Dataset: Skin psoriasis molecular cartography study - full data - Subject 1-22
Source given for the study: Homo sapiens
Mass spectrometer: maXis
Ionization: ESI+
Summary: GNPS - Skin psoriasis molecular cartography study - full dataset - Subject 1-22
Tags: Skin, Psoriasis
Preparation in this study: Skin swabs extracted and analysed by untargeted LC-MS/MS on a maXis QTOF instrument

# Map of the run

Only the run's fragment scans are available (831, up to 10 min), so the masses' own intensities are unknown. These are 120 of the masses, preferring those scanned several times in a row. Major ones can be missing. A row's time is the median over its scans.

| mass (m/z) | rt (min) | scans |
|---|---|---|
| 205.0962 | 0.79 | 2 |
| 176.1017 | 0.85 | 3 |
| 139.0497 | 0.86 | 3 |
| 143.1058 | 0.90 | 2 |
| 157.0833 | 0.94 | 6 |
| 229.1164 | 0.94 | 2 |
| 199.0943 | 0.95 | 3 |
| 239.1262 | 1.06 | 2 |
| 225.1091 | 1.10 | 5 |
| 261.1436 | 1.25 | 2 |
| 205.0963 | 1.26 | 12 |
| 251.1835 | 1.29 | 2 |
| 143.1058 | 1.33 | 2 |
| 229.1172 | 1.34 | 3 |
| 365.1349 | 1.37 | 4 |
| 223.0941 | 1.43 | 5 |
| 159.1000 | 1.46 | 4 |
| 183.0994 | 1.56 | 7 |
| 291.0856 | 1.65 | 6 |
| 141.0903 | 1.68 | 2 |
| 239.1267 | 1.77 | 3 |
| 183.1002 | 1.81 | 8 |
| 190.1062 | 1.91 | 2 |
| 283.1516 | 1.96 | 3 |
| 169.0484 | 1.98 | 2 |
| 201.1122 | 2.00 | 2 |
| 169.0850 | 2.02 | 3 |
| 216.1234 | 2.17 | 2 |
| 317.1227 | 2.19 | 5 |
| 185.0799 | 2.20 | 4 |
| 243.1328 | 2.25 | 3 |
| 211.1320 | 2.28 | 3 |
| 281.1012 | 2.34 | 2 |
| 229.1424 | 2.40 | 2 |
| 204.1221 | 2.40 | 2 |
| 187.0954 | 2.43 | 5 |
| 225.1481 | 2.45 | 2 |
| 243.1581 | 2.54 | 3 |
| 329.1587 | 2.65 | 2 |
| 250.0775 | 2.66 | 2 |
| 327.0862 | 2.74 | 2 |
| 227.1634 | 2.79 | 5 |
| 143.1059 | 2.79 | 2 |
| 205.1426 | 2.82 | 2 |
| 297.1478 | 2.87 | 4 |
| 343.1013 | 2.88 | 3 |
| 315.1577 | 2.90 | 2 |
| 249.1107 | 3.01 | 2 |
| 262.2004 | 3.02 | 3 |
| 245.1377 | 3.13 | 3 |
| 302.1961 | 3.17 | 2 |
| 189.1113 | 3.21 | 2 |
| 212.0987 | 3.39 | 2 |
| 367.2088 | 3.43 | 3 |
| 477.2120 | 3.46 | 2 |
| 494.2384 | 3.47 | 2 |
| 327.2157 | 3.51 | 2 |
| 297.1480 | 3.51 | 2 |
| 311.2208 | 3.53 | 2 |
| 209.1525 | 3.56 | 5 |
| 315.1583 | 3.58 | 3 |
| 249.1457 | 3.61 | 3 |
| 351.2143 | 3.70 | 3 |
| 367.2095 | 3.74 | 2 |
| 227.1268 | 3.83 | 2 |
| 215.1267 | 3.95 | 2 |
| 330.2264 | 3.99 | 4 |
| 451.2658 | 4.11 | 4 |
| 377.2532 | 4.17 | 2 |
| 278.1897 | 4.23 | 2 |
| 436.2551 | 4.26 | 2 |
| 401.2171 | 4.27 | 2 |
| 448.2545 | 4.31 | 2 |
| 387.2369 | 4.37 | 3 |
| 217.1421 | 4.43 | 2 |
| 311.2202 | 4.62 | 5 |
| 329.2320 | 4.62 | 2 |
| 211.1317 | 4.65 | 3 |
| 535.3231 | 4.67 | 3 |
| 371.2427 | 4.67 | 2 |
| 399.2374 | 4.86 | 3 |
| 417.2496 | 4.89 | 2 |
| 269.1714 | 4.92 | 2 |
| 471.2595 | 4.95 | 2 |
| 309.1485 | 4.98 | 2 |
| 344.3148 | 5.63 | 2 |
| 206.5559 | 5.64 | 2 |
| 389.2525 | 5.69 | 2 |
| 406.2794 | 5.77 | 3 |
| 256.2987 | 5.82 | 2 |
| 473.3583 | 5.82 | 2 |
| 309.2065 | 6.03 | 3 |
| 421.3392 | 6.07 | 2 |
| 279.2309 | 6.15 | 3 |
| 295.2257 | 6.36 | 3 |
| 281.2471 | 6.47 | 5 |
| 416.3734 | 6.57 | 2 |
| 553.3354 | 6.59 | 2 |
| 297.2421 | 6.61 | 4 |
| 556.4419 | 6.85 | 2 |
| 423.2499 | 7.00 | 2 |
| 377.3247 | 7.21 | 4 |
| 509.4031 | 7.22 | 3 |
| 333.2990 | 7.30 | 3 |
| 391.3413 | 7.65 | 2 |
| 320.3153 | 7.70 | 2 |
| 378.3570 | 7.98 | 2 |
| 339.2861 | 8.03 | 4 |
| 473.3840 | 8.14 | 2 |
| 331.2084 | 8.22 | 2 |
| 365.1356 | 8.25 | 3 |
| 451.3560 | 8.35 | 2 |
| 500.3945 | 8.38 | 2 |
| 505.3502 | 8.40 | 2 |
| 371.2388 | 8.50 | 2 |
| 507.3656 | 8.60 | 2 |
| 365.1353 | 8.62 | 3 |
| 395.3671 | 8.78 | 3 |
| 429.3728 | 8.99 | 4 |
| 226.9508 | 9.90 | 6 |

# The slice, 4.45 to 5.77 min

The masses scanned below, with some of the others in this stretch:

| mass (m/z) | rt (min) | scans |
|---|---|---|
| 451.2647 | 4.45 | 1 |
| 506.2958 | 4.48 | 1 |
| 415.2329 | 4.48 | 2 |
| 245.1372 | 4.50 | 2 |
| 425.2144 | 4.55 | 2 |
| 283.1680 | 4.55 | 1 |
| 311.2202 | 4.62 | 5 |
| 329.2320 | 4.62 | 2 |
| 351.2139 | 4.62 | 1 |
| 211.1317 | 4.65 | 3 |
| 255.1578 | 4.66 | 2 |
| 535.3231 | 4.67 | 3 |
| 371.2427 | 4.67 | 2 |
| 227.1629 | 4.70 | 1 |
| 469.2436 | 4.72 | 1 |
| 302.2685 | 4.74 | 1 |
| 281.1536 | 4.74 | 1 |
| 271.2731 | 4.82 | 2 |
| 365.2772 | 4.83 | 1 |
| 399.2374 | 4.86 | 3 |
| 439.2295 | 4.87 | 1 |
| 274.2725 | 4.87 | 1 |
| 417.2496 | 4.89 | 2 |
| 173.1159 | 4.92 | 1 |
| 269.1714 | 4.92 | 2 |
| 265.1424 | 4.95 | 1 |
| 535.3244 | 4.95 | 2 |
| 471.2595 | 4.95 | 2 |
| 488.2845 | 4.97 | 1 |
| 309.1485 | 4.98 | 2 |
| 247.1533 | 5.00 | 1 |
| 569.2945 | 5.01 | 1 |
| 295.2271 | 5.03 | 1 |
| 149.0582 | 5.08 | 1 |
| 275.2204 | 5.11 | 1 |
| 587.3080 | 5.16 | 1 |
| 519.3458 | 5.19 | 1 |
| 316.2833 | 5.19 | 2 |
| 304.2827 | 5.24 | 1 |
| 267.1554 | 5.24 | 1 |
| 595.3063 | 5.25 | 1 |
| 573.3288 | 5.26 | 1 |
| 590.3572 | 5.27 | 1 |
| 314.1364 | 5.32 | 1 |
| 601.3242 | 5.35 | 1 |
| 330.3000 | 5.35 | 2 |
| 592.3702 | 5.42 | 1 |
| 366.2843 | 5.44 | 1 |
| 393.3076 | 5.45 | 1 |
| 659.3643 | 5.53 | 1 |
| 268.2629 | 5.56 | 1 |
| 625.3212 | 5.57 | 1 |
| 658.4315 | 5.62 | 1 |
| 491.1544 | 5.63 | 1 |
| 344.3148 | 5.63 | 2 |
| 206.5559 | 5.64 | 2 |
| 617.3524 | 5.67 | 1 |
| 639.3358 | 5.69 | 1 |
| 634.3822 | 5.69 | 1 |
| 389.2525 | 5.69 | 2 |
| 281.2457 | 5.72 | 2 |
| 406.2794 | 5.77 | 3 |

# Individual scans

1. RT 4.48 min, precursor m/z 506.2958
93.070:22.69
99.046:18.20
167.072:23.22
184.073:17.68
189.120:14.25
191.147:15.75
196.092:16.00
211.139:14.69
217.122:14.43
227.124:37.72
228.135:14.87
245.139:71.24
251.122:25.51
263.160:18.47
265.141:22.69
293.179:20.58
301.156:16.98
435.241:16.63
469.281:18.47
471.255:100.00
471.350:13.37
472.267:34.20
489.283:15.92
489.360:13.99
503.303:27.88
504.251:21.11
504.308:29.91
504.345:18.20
Best ion formula, uncertain: C24H44NO10+. A better scan would help confirm this.

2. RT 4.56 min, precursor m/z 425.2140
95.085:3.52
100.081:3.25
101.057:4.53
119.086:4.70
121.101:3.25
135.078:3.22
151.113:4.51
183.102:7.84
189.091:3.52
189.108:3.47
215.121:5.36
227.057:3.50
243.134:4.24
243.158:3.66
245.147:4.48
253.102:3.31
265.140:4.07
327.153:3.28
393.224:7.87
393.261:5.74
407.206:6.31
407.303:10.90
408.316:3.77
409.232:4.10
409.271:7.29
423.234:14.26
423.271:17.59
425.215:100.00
Low-mass fragments fit 121.101 C9H13+, 119.086 C9H11+, 95.085 C7H11+.

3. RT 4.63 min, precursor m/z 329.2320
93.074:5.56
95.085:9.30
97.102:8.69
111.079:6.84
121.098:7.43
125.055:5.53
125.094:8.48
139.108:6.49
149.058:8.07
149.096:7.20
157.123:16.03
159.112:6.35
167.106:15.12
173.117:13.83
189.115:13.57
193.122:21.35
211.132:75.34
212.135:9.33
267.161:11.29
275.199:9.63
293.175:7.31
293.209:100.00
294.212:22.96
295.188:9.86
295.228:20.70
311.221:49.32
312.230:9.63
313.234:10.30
C18H33O5+; most likely C18H32O5 as [M+H]+. No structure assigned.
Peaks: m/z 95.085 C7H11+ | m/z 97.102 C7H13+ | m/z 111.079 C7H11O+ | m/z 149.058 C9H9O2+ | m/z 149.096 C10H13O+ | m/z 167.106 C10H15O2+ (loss of C8H18O3) | m/z 173.117 C9H17O3+ (loss of C9H16O2) | m/z 211.132 C12H19O3+ (loss of C6H14O2) | m/z 275.199 C18H27O2+ (loss of 3 H2O) | m/z 293.209 C18H29O3+ (loss of 2 H2O) | m/z 295.188 C17H27O4+ | m/z 311.221 C18H31O4+ (loss of H2O)

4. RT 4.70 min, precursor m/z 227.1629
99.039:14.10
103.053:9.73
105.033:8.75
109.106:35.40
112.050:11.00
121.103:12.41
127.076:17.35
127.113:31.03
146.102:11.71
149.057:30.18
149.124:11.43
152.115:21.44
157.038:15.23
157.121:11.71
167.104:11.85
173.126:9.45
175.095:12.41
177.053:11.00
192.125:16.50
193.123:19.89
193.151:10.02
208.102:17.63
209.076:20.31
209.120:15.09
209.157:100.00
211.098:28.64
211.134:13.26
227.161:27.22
Ion formula C13H23O3+; adduct and structure open. A better scan would help confirm this. Much of the strong signal is not assigned to this ion.

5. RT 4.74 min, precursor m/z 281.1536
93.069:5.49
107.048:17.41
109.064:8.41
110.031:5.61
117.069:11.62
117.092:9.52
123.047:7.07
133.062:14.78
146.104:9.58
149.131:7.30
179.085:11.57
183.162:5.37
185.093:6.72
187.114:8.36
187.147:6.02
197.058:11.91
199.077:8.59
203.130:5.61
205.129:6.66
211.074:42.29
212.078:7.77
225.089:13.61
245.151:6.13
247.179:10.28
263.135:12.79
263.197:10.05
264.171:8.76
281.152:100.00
C19H21O2+; most likely C19H20O2 as [M+H]+. No structure assigned.

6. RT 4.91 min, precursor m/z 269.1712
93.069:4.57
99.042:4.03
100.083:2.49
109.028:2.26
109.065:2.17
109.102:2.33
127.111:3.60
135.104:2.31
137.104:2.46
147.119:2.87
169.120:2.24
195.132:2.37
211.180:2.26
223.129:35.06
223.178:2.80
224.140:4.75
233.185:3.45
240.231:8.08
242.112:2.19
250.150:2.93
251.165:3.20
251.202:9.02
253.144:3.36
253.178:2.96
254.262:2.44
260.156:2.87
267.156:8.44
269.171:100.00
Precursor loses C2H6O to 223.129.

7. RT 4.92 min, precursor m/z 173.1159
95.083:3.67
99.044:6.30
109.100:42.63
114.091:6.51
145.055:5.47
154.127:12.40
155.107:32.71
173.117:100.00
C9H17O3+; most likely C9H16O3 as [M+H]+. No structure assigned.
Peaks: m/z 99.044 C5H7O2+ (loss of C4H10O) | m/z 109.100 C8H13+ (loss of CH2O2 + H2O) | m/z 155.107 C9H15O2+ (loss of H2O) | m/z 173.117 precursor
Structure candidates for C9H16O3 [M+H]+, most likely first: Hexacyclonate, O=C(O)CC1(CO)CCCCC1: 0.19 | none of these: 0.81

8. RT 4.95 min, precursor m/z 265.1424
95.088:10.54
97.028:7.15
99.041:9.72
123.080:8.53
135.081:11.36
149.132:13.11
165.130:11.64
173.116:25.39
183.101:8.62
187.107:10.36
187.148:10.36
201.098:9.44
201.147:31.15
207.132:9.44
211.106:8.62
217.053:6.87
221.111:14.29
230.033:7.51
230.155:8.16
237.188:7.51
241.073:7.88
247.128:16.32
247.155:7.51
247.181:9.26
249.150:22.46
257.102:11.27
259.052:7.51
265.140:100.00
Best ion formula, uncertain: C15H21O4+.

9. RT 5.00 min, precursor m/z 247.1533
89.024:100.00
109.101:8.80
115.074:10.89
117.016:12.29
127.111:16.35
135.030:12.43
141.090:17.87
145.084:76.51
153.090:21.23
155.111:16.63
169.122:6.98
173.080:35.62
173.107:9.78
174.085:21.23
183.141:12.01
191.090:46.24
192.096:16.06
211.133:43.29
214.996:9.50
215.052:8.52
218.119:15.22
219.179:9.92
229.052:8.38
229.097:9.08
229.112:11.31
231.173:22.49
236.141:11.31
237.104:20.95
C12H23O5+; most likely C12H22O5 as [M+H]+. No structure assigned.

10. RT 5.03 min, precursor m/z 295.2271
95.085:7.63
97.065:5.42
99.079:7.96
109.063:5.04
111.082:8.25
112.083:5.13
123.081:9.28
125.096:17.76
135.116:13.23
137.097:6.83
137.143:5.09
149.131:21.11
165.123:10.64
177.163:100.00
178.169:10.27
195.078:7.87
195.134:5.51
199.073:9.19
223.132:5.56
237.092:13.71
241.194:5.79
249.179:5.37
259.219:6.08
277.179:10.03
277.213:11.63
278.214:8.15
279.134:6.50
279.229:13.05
Ion formula C18H31O3+; adduct and structure open.
Peaks: m/z 95.085 C7H11+ | m/z 97.065 C6H9O+ (loss of C12H22O2) | m/z 99.079 C6H11O+ (loss of C12H20O2) | m/z 109.063 C7H9O+ (loss of C11H22O2) | m/z 123.081 C8H11O+ (loss of C10H20O2) | m/z 125.096 C8H13O+ (loss of C10H18O2) | m/z 135.116 C10H15+ (loss of C8H16O3) | m/z 149.131 C11H17+ (loss of C7H14O3) | m/z 177.163 C13H21+ (loss of C5H10O3) | m/z 223.132 C13H19O3+ (loss of C5H12) | m/z 241.194 C18H25+ (loss of 3 H2O) | m/z 277.213 C18H29O2+ (loss of H2O)

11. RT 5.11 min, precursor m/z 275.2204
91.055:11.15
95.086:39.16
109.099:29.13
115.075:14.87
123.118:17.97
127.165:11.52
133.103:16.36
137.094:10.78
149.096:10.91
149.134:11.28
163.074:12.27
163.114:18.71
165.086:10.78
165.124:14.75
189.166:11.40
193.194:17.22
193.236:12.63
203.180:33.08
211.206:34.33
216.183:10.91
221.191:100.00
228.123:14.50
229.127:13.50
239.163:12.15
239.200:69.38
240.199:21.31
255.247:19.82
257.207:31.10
Best ion formula, uncertain: C15H31O4+.

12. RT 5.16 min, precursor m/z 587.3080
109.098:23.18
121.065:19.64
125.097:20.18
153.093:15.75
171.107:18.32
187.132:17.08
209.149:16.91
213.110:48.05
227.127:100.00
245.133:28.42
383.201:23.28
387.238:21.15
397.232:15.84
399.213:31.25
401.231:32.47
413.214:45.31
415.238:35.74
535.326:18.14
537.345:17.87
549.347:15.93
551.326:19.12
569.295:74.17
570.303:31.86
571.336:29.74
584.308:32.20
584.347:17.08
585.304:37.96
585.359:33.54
Precursor loses H2O to 569.295, HCl to 551.326. Low-mass fragments fit 121.065 C8H9O+. Tentative formulas, best first: C33H44N2NaO6+ 0.24; C30H43N4O8+ 0.13.

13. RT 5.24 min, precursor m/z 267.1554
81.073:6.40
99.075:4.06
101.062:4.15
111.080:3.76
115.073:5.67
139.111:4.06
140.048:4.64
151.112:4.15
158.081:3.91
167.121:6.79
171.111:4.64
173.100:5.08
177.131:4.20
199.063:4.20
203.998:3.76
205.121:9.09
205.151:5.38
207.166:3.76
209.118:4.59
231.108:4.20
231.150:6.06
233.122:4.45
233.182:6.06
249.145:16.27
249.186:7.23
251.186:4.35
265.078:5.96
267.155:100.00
Precursor loses H2O to 249.145.

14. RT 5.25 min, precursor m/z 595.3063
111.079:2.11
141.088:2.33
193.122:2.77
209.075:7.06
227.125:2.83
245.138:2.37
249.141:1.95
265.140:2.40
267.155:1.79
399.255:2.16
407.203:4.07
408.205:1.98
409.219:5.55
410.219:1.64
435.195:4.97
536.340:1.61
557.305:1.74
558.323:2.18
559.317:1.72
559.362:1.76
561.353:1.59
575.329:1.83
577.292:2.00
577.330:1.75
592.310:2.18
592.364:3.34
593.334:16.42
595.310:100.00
Best ion formula, uncertain: C29H48NaO11+. This ion alone may not settle the call.

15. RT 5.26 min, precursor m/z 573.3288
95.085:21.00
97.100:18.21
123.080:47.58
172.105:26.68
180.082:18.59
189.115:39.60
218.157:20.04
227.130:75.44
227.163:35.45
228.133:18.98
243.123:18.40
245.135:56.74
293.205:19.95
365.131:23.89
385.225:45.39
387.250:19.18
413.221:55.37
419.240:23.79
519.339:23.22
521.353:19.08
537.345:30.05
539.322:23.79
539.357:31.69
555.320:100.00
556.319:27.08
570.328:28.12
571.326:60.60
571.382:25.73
Best ion formula, uncertain: C29H49O11+. This ion alone may not settle the call.

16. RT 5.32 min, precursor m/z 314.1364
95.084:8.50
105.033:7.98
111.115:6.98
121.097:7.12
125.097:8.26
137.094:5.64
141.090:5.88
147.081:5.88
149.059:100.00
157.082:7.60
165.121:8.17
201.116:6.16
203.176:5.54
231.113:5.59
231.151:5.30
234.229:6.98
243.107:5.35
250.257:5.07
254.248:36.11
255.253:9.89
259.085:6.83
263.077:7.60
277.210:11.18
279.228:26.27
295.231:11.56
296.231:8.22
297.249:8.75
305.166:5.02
Low-mass fragments fit 165.121 C6H17N2O3+, 125.097 C8H13O+.

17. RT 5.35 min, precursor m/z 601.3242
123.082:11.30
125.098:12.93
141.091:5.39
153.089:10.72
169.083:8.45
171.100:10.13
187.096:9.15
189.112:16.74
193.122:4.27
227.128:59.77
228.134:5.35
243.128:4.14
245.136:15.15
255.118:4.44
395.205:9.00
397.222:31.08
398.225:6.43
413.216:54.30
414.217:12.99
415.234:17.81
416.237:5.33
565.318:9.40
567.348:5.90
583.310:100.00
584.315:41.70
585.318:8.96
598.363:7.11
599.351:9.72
Precursor loses H2O to 583.310. Tentative formulas, best first: C34H46N2NaO6+ 0.31; C31H45N4O8+ 0.14.

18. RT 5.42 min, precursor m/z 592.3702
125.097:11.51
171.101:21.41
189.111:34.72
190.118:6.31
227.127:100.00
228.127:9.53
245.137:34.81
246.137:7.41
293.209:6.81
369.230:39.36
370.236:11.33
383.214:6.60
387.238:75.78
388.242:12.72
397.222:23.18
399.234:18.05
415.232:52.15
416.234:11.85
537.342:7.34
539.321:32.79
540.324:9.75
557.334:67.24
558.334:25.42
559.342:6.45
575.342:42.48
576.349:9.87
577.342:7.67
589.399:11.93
Best ion formula, uncertain: C29H54NO11+.
Peaks: m/z 171.101 C9H15O3+ | m/z 189.111 C9H17O4+ | m/z 227.127 C12H19O4+ | m/z 245.137 C12H21O5+ | m/z 293.209 C18H29O3+ | m/z 387.238 C20H35O7+ | m/z 399.234 C21H35O7+ (loss of C8H19NO4) | m/z 415.232 C21H35O8+ (loss of C8H19NO3) | m/z 539.321 C29H47O9+ (loss of 2 H2O + NH3) | m/z 558.334 C29H50O10+• | m/z 575.342 C29H51O11+ (loss of NH3)

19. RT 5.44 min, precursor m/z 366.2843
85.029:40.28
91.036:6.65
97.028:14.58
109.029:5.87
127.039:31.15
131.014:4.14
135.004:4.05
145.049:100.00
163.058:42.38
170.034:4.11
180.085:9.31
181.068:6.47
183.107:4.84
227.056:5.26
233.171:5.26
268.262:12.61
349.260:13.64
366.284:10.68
C18H40NO6+; most likely C18H36O6 as [M+NH4]+. No structure assigned.
Peaks: m/z 85.029 C4H5O2+ | m/z 97.028 C5H5O2+ | m/z 109.029 C6H5O2+ | m/z 127.039 C6H7O3+ | m/z 145.049 C6H9O4+ | m/z 163.058 C6H11O5+ | m/z 180.085 C6H14NO5+ (loss of C12H26O) | m/z 268.262 C17H34NO+ | m/z 366.284 precursor
Structure candidates for C18H36O6 [M+NH4]+, most likely first: Lauryl glucoside, CCCCCCCCCCCCOC1OC(CO)C(O)C(O)C1O: 0.38 | 2-dodecan-4-yloxy-6-(hydroxymethyl)oxane-3,4,5-triol, CCCCCCCCC(CCC)OC1OC(CO)C(O)C(O)C1O: 0.04 | none of these: 0.58

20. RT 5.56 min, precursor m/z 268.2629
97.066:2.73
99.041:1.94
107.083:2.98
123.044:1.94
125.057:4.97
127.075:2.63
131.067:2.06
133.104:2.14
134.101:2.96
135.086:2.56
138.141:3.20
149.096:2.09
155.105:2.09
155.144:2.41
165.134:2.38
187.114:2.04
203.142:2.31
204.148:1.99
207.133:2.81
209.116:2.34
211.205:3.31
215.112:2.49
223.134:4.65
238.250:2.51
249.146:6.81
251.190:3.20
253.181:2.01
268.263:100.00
Best ion formula, uncertain: C17H34NO+.

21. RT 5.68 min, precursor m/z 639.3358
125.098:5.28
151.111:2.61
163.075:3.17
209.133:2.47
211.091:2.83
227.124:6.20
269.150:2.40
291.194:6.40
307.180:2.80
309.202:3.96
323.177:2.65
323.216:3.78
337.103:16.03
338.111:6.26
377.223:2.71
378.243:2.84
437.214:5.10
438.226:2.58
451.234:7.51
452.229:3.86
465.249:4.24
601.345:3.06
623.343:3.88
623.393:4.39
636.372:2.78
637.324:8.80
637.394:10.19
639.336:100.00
Best ion formula, uncertain: C31H52NaO12+. This ion alone may not settle the call.

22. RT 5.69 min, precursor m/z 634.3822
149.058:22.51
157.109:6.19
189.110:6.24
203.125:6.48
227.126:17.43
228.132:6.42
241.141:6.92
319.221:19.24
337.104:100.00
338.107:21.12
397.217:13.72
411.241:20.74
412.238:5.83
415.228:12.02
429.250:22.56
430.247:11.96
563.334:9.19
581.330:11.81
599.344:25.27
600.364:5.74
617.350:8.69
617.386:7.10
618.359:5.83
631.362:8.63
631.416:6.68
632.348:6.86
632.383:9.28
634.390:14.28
Best ion formula, uncertain: C31H56NO12+.
Peaks: m/z 149.058 C9H9O2+ | m/z 189.110 C9H17O4+ | m/z 227.126 C12H19O4+ | m/z 241.141 C13H21O4+ | m/z 337.104 C20H17O5+ | m/z 397.217 C21H33O7+ | m/z 415.228 C21H35O8+ | m/z 581.330 C31H49O10+ (loss of 2 H2O + NH3) | m/z 599.344 C31H51O11+ (loss of H2O + NH3) | m/z 617.350 C31H53O12+ (loss of NH3)

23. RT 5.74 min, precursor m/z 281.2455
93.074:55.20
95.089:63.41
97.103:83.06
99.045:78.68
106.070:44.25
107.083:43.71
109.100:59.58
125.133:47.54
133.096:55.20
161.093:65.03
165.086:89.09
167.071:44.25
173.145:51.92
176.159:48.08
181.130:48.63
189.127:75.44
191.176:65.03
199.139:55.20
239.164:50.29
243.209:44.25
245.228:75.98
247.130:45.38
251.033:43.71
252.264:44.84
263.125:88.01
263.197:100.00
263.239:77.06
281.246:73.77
Ion formula C18H33O2+; adduct and structure open. A better scan would help confirm this. Much of the strong signal is not assigned to this ion.

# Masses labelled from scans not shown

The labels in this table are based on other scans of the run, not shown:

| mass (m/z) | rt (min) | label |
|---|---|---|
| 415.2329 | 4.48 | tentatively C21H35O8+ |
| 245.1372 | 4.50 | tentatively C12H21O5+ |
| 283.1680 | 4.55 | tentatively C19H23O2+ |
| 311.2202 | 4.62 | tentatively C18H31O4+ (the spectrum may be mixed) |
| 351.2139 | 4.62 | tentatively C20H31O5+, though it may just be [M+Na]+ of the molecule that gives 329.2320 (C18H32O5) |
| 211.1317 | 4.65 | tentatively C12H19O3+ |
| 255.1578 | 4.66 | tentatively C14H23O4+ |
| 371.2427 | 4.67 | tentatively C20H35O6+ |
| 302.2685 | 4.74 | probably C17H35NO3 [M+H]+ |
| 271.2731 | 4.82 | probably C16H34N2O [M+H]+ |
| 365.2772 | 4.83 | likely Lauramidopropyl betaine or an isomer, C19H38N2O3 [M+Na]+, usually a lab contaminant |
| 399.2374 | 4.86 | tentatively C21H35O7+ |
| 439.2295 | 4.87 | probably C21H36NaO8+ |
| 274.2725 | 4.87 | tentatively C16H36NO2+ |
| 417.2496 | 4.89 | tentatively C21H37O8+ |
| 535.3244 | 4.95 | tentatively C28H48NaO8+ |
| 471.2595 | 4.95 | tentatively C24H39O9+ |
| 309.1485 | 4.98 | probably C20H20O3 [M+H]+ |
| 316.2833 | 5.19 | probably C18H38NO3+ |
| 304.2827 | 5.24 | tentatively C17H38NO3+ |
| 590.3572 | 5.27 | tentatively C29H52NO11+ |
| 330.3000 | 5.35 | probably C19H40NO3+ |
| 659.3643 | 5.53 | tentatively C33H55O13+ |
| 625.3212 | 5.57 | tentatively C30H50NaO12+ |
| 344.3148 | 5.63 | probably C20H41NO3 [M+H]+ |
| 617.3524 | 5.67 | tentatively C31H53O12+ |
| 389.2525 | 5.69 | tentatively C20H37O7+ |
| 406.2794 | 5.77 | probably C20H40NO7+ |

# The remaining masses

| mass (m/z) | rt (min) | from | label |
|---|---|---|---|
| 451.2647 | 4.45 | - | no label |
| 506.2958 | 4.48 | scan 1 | tentatively C24H44NO10+ |
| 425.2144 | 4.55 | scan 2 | no label |
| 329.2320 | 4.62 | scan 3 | probably C18H32O5 [M+H]+ |
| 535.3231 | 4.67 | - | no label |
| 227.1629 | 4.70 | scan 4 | probably C13H23O3+ (the spectrum may be mixed) |
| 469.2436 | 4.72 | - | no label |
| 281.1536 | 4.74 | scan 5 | probably C19H20O2 [M+H]+ |
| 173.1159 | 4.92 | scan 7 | probably C9H16O3 [M+H]+ |
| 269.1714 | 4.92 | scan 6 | no label |
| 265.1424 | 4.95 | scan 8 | tentatively C15H21O4+ |
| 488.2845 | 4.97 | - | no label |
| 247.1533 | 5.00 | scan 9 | probably C12H22O5 [M+H]+ |
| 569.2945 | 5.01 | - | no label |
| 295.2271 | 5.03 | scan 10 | C18H31O3+ |
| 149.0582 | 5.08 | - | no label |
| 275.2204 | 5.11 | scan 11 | tentatively C15H31O4+ |
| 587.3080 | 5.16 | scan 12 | no label |
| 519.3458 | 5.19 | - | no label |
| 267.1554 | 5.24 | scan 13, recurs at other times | no label (perhaps background, or a peak's tail) |
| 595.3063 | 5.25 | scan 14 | tentatively C29H48NaO11+ |
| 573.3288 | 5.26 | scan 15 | tentatively C29H49O11+ |
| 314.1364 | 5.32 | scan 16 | no label |
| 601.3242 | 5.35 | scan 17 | no label |
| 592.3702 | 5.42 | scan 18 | tentatively C29H54NO11+ |
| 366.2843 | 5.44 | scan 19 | probably C18H36O6 [M+NH4]+ |
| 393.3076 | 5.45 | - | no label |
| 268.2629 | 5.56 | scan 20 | tentatively C17H34NO+ |
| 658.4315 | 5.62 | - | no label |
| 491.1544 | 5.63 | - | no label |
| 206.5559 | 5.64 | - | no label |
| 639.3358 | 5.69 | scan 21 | tentatively C31H52NaO12+ |
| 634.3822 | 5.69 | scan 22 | tentatively C31H56NO12+ |
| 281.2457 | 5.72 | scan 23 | probably C18H33O2+ (the spectrum may be mixed) |